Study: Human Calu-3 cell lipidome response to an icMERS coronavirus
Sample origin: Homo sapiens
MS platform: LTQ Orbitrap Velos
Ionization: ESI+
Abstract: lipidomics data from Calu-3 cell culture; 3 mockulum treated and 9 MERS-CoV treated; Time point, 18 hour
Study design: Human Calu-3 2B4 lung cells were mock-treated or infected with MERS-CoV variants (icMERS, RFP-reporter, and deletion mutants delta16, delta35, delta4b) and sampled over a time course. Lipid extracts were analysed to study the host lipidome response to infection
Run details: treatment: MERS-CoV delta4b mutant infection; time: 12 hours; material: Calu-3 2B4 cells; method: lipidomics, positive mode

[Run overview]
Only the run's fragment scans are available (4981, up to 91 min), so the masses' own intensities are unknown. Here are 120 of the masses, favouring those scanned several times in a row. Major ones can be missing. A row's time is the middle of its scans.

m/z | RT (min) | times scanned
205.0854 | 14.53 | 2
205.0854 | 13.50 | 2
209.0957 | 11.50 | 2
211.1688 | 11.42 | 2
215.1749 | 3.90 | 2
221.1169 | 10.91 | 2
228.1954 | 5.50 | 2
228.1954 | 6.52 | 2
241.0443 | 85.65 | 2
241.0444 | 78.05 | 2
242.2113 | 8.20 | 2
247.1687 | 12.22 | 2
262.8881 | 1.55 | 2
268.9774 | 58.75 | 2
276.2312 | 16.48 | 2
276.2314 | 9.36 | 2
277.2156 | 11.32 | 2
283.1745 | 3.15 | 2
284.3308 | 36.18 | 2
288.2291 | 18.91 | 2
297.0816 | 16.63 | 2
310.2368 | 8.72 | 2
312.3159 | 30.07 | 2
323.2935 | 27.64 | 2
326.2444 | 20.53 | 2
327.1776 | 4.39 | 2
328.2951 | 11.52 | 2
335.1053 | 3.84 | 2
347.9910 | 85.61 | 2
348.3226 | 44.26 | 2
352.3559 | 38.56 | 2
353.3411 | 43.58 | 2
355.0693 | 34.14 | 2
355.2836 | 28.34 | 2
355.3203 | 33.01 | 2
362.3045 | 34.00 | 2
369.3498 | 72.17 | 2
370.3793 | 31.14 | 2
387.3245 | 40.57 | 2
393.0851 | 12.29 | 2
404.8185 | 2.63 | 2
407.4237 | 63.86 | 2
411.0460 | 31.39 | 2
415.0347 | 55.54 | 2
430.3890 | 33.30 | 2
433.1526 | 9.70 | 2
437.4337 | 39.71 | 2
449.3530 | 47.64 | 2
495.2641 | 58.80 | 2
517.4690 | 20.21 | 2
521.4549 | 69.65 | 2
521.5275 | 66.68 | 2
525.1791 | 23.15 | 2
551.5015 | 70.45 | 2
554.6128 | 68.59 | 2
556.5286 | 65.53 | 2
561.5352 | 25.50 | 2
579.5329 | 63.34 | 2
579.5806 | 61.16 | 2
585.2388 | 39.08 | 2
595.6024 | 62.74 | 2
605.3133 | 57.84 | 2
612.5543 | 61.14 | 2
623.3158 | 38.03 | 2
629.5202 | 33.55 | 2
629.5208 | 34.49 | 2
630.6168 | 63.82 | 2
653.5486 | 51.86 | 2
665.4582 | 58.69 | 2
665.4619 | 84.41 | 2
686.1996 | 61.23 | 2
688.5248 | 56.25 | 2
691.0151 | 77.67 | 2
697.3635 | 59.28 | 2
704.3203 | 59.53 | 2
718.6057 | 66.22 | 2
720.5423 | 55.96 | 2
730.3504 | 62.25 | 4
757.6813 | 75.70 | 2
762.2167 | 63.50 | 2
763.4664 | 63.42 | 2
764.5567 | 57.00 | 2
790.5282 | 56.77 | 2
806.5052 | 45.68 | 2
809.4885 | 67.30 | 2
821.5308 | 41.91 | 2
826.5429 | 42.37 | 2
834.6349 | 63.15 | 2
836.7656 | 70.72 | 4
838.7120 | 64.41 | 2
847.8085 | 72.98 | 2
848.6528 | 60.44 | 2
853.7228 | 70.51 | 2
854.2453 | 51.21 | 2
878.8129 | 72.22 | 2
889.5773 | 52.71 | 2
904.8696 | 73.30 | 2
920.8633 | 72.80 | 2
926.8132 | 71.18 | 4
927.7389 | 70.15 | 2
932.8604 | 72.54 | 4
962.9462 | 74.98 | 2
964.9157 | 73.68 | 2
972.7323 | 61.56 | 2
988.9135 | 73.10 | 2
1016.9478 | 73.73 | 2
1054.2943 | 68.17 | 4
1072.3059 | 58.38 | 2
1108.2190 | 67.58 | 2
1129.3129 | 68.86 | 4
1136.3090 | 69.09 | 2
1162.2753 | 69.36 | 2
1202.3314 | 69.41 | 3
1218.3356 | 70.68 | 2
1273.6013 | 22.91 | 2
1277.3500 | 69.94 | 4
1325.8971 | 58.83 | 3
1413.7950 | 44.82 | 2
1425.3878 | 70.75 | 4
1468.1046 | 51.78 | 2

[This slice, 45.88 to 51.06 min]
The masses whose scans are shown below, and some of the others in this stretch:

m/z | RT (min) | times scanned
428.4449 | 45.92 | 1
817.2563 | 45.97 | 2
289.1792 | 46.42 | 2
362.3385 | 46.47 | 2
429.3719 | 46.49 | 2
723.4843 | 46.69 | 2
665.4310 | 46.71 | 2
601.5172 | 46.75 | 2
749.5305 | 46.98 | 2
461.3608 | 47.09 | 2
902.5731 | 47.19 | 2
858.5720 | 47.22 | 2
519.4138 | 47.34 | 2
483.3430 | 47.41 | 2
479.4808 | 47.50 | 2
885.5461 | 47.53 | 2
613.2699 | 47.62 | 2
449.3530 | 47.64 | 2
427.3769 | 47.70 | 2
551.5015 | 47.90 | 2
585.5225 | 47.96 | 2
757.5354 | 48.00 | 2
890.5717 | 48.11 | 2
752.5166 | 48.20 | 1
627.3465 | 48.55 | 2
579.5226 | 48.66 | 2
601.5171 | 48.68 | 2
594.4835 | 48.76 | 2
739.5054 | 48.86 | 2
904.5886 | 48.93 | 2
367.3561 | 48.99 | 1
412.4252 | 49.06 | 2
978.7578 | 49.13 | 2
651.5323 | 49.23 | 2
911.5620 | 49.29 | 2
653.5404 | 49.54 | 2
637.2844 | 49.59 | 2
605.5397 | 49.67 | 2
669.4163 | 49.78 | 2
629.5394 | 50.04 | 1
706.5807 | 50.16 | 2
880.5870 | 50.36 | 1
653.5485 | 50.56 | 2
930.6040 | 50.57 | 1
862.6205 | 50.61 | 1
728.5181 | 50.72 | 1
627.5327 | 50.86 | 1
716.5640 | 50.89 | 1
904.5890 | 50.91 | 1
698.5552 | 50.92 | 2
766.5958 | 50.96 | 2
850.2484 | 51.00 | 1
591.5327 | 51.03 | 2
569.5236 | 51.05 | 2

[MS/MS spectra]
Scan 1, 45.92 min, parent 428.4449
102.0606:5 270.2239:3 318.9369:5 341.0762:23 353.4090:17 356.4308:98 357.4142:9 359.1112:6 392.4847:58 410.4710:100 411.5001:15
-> Ion formula C27H58NO2+; adduct and structure open. This scan alone may not settle the call.

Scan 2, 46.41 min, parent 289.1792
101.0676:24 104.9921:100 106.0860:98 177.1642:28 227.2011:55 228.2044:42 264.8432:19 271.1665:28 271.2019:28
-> Ion formula C18H25O3+; adduct and structure open. This scan alone may not settle the call.

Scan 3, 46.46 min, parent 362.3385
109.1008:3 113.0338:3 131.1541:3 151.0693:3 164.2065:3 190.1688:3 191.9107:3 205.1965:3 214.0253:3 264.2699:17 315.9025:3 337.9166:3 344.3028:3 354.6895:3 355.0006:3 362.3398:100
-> Fragments with one fitting formula: 131.1541 C7H19N2+, 109.1008 C8H13+.

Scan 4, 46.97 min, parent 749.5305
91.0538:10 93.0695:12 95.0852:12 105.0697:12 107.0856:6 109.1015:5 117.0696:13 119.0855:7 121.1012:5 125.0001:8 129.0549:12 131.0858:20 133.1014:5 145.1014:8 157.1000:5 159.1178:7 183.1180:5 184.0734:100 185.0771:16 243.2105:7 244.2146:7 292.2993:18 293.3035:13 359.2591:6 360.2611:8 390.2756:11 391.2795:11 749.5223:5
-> Fragments with one fitting formula: 145.1014 C11H13+, 131.0858 C10H11+, 129.0549 C6H9O3+, 119.0855 C9H11+, 117.0696 C9H9+, 107.0856 C8H11+, 105.0697 C8H9+, 95.0852 C7H11+, 93.0695 C7H9+, 91.0538 C7H7+.

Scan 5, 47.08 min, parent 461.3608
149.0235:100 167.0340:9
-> Ion C29H49O4+, likely [M+H]+ of C29H48O4; structure open. Class: Benzene and substituted derivatives.
Ranked candidates for C29H48O4 [M+H]+:
1-O-decyl 2-O-undecyl benzene-1,2-dicarboxylate, CCCCCCCCCCCOC(=O)c1ccccc1C(=O)OCCCCCCCCCC, p=25%
CCCCCCCCCCCCCCOC(=O)c1ccccc1C(=O)OC(C(C)C)C(C)C, p=4%
2-O-heptan-2-yl 1-O-tetradecyl benzene-1,2-dicarboxylate, CCCCCCCCCCCCCCOC(=O)c1ccccc1C(=O)OC(C)CCCCC, p=3%
1-O-decyl 2-O-(9-methyldecyl) benzene-1,2-dicarboxylate, CCCCCCCCCCOC(=O)c1ccccc1C(=O)OCCCCCCCCC(C)C, p=3%
other, p=65%
Peaks:
167.0340 = C8H7O4+
149.0235 = C8H5O3+

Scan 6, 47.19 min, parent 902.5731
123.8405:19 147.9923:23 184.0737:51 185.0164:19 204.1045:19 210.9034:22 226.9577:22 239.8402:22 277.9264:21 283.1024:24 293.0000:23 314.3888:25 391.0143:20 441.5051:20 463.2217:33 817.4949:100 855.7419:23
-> Ion formula probably C47H85NO13P+. This ion alone may not settle the call.

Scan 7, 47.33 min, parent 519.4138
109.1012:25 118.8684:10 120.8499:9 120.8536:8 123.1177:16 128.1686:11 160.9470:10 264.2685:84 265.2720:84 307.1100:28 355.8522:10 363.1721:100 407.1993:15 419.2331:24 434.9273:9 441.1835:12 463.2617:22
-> Ion formula probably C31H55N2O4+. This scan alone may not settle the call.

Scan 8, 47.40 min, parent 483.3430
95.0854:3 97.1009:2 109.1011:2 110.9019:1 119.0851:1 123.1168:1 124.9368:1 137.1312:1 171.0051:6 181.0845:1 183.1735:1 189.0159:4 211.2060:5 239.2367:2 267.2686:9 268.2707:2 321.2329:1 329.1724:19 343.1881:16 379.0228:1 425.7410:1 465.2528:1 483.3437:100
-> Ion C29H48NaO4+, likely [M+Na]+ of C29H48O4; structure open. Class: Benzene and substituted derivatives.
Ranked candidates for C29H48O4 [M+Na]+:
1-O-decyl 2-O-undecyl benzene-1,2-dicarboxylate, CCCCCCCCCCCOC(=O)c1ccccc1C(=O)OCCCCCCCCCC, p=27%
1-O-decyl 2-O-(9-methyldecyl) benzene-1,2-dicarboxylate, CCCCCCCCCCOC(=O)c1ccccc1C(=O)OCCCCCCCCC(C)C, p=10%
CC(C)CCCCCCCCOC(=O)c1ccccc1C(=O)OCCCCCCCC(C)C, p=7%
2-O-(8-methylnonyl) 1-O-undecyl benzene-1,2-dicarboxylate, CCCCCCCCCCCOC(=O)c1ccccc1C(=O)OCCCCCCCC(C)C, p=5%
other, p=51%
Peaks:
483.3437 = C29H48NaO4+ (precursor)
343.1881 = C19H28NaO4+
329.1724 = C18H26NaO4+
267.2686 = C18H35O+
239.2367 = C16H31O+
211.2060 = C14H27O+
189.0159 = C8H6NaO4+
181.0845 = C8H14NaO3+
123.1168 = C9H15+
109.1011 = C8H13+
97.1009 = C7H13+
95.0854 = C7H11+

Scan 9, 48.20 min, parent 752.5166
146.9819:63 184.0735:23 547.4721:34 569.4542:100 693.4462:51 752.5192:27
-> Ion C40H76NNaO8P+, likely [M+Na]+ of C40H76NO8P; structure open. Class: Glycerophospholipids.
Peaks:
752.5192 = C40H76NNaO8P+ (precursor)
693.4462 = C37H67NaO8P+ (loss of C3H9N)
146.9819 = C2H5NaO4P+

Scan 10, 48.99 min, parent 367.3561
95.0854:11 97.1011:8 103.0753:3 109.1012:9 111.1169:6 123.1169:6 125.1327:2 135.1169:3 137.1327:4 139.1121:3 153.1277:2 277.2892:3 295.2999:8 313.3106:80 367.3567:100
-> Ion formula C24H47O2+; adduct and structure open. Class: Fatty Acyls.
Peaks:
367.3567 = C24H47O2+ (precursor)
313.3106 = C20H41O2+ (loss of C4H6)
295.2999 = C20H39O+ (loss of C4H8O)
277.2892 = C20H37+ (loss of C4H10O2)
137.1327 = C10H17+
123.1169 = C9H15+
111.1169 = C8H15+
109.1012 = C8H13+
97.1011 = C7H13+
95.0854 = C7H11+

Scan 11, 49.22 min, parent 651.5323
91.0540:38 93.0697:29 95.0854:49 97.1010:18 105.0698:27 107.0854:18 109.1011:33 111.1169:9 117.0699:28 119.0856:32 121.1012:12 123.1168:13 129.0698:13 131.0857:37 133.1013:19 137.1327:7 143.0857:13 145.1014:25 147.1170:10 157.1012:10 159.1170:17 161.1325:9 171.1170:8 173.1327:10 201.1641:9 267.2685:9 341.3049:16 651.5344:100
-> Ion formula C43H71O4+; adduct and structure open. Class: Glycerolipids.
Peaks:
651.5344 = C43H71O4+ (precursor)
341.3049 = C21H41O3+
267.2685 = C18H35O+
201.1641 = C15H21+
173.1327 = C13H17+
171.1170 = C13H15+
161.1325 = C12H17+
159.1170 = C12H15+
157.1012 = C12H13+
147.1170 = C11H15+
145.1014 = C11H13+
143.0857 = C11H11+
137.1327 = C10H17+
133.1013 = C10H13+
131.0857 = C10H11+
129.0698 = C10H9+
123.1168 = C9H15+
121.1012 = C9H13+
119.0856 = C9H11+
117.0699 = C9H9+
111.1169 = C8H15+
109.1011 = C8H13+
107.0854 = C8H11+
105.0698 = C8H9+
97.1010 = C7H13+
95.0854 = C7H11+
93.0697 = C7H9+
91.0540 = C7H7+

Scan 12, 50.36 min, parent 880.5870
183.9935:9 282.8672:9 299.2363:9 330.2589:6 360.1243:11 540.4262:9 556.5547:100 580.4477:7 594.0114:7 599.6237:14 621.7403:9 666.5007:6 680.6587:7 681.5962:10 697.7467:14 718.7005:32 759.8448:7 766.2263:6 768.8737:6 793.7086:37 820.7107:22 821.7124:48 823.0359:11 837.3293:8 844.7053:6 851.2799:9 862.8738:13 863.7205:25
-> Ion formula probably C45H87NO13P+. This scan alone may not settle the call. Much of the strong signal is not assigned to this ion.

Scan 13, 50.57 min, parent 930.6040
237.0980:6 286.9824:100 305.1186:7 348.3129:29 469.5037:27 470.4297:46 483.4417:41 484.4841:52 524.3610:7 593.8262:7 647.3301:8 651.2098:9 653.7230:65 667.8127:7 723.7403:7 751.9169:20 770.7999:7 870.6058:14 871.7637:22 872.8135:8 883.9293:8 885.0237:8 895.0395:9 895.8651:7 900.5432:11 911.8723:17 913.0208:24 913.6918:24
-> Likely the lipid PI 40:5 (C49H85O13P, [M+NH4]+).

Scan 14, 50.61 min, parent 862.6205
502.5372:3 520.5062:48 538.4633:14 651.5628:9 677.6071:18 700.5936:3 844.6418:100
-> Ion formula probably C46H88NO13+. This scan alone may not settle the call. Much of the strong signal is not assigned to this ion.

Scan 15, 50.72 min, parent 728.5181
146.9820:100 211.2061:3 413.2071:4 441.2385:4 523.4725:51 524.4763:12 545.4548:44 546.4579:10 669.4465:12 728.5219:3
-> Ion C38H76NNaO8P+, likely [M+Na]+ of C38H76NO8P; structure open. Class: Glycerophospholipids.
Peaks:
728.5219 = C38H76NNaO8P+ (precursor)
669.4465 = C35H67NaO8P+ (loss of C3H9N)
441.2385 = C21H39NaO6P+
146.9820 = C2H5NaO4P+

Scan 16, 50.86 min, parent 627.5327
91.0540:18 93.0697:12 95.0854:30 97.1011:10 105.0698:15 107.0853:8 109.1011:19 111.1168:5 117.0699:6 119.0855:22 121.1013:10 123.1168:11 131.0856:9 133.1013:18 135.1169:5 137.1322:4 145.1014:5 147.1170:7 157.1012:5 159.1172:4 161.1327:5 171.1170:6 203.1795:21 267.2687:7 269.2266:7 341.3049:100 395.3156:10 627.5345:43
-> Ion formula probably C41H71O4+.
Peaks:
627.5345 = C41H71O4+ (precursor)
395.3156 = C24H43O4+
341.3049 = C21H41O3+
269.2266 = C20H29+
267.2687 = C18H35O+
203.1795 = C15H23+
171.1170 = C13H15+
161.1327 = C12H17+
157.1012 = C12H13+
147.1170 = C11H15+
145.1014 = C11H13+
135.1169 = C10H15+
133.1013 = C10H13+
131.0856 = C10H11+
123.1168 = C9H15+
121.1013 = C9H13+
119.0855 = C9H11+
117.0699 = C9H9+
111.1168 = C8H15+
109.1011 = C8H13+
107.0853 = C8H11+
105.0698 = C8H9+
97.1011 = C7H13+
95.0854 = C7H11+
93.0697 = C7H9+
91.0540 = C7H7+

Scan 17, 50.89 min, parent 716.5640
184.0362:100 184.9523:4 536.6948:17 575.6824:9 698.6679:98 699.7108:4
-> Ion formula probably C40H78NO9+. This scan alone may not settle the call. Much of the strong signal is not assigned to this ion.

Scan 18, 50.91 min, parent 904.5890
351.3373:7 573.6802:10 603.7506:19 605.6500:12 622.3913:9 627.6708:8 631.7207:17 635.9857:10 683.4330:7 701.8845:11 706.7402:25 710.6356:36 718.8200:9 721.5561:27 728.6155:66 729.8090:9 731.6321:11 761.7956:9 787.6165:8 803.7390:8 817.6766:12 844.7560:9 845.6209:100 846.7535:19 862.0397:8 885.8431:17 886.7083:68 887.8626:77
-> Ion formula probably C47H87NO13P+.

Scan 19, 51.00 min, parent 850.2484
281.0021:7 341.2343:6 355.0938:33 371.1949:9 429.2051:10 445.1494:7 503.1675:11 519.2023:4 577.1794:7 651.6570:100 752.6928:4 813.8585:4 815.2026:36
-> Reads as siloxane background ion. This scan alone may not settle the call.

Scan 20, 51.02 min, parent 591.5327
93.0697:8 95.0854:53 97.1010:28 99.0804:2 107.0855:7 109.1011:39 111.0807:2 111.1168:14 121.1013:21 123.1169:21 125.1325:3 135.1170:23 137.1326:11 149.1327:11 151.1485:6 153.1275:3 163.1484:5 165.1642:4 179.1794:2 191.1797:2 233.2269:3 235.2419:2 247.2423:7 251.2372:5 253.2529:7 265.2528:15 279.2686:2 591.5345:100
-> Ion formula C38H71O4+; adduct and structure open. Class: Glycerolipids.
Peaks:
591.5345 = C38H71O4+ (precursor)
265.2528 = C18H33O+
253.2529 = C17H33O+
251.2372 = C17H31O+
247.2423 = C18H31+
233.2269 = C17H29+
165.1642 = C12H21+
163.1484 = C12H19+
153.1275 = C10H17O+
151.1485 = C11H19+
149.1327 = C11H17+
137.1326 = C10H17+
135.1170 = C10H15+
125.1325 = C9H17+
123.1169 = C9H15+
121.1013 = C9H13+
111.1168 = C8H15+
109.1011 = C8H13+
107.0855 = C8H11+
97.1010 = C7H13+
95.0854 = C7H11+
93.0697 = C7H9+

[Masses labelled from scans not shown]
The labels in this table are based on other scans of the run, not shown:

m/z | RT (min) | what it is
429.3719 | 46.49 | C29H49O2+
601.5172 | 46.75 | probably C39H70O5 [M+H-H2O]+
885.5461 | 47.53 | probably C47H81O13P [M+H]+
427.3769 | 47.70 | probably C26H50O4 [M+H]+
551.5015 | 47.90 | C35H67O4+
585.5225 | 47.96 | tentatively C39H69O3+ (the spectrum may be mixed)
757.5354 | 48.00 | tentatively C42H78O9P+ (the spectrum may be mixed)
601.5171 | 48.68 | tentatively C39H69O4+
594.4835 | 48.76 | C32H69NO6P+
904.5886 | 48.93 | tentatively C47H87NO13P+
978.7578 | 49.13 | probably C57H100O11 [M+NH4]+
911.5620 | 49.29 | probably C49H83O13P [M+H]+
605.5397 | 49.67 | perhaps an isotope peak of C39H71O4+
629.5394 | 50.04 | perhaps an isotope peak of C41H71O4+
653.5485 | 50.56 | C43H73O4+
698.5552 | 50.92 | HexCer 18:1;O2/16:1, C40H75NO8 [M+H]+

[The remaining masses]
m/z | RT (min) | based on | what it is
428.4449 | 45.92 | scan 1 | probably C27H58NO2+
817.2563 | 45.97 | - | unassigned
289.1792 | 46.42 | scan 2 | probably C18H25O3+
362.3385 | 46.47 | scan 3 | unassigned
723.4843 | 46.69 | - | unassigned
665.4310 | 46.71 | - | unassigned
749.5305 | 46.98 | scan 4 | unassigned
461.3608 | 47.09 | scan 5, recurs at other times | probably C29H48O4 [M+H]+ (perhaps background, or a peak's tail)
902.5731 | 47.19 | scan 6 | tentatively C47H85NO13P+
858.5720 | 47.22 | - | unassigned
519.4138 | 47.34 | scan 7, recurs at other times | tentatively C31H55N2O4+ (perhaps background, or a peak's tail)
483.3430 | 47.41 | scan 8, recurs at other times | probably C29H48O4 [M+Na]+ (perhaps background, or a peak's tail)
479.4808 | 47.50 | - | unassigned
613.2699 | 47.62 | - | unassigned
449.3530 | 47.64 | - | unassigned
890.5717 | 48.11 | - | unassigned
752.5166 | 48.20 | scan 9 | probably C40H76NO8P [M+Na]+
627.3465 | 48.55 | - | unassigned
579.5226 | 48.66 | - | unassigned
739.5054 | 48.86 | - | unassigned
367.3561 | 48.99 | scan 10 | C24H47O2+
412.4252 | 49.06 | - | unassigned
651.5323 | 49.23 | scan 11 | C43H71O4+
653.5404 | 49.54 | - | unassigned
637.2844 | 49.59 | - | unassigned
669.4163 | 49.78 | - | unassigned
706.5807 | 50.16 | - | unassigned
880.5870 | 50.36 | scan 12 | tentatively C45H87NO13P+ (the spectrum may be mixed)
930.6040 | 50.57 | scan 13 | likely PI 40:5, C49H85O13P [M+NH4]+
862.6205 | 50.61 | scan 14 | tentatively C46H88NO13+ (the spectrum may be mixed)
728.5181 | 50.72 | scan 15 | probably C38H76NO8P [M+Na]+
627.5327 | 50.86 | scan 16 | tentatively C41H71O4+
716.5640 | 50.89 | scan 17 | tentatively C40H78NO9+ (the spectrum may be mixed)
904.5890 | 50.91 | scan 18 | tentatively C47H87NO13P+
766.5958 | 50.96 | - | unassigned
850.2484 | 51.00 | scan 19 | probably a siloxane background ion
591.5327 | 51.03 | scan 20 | C38H71O4+
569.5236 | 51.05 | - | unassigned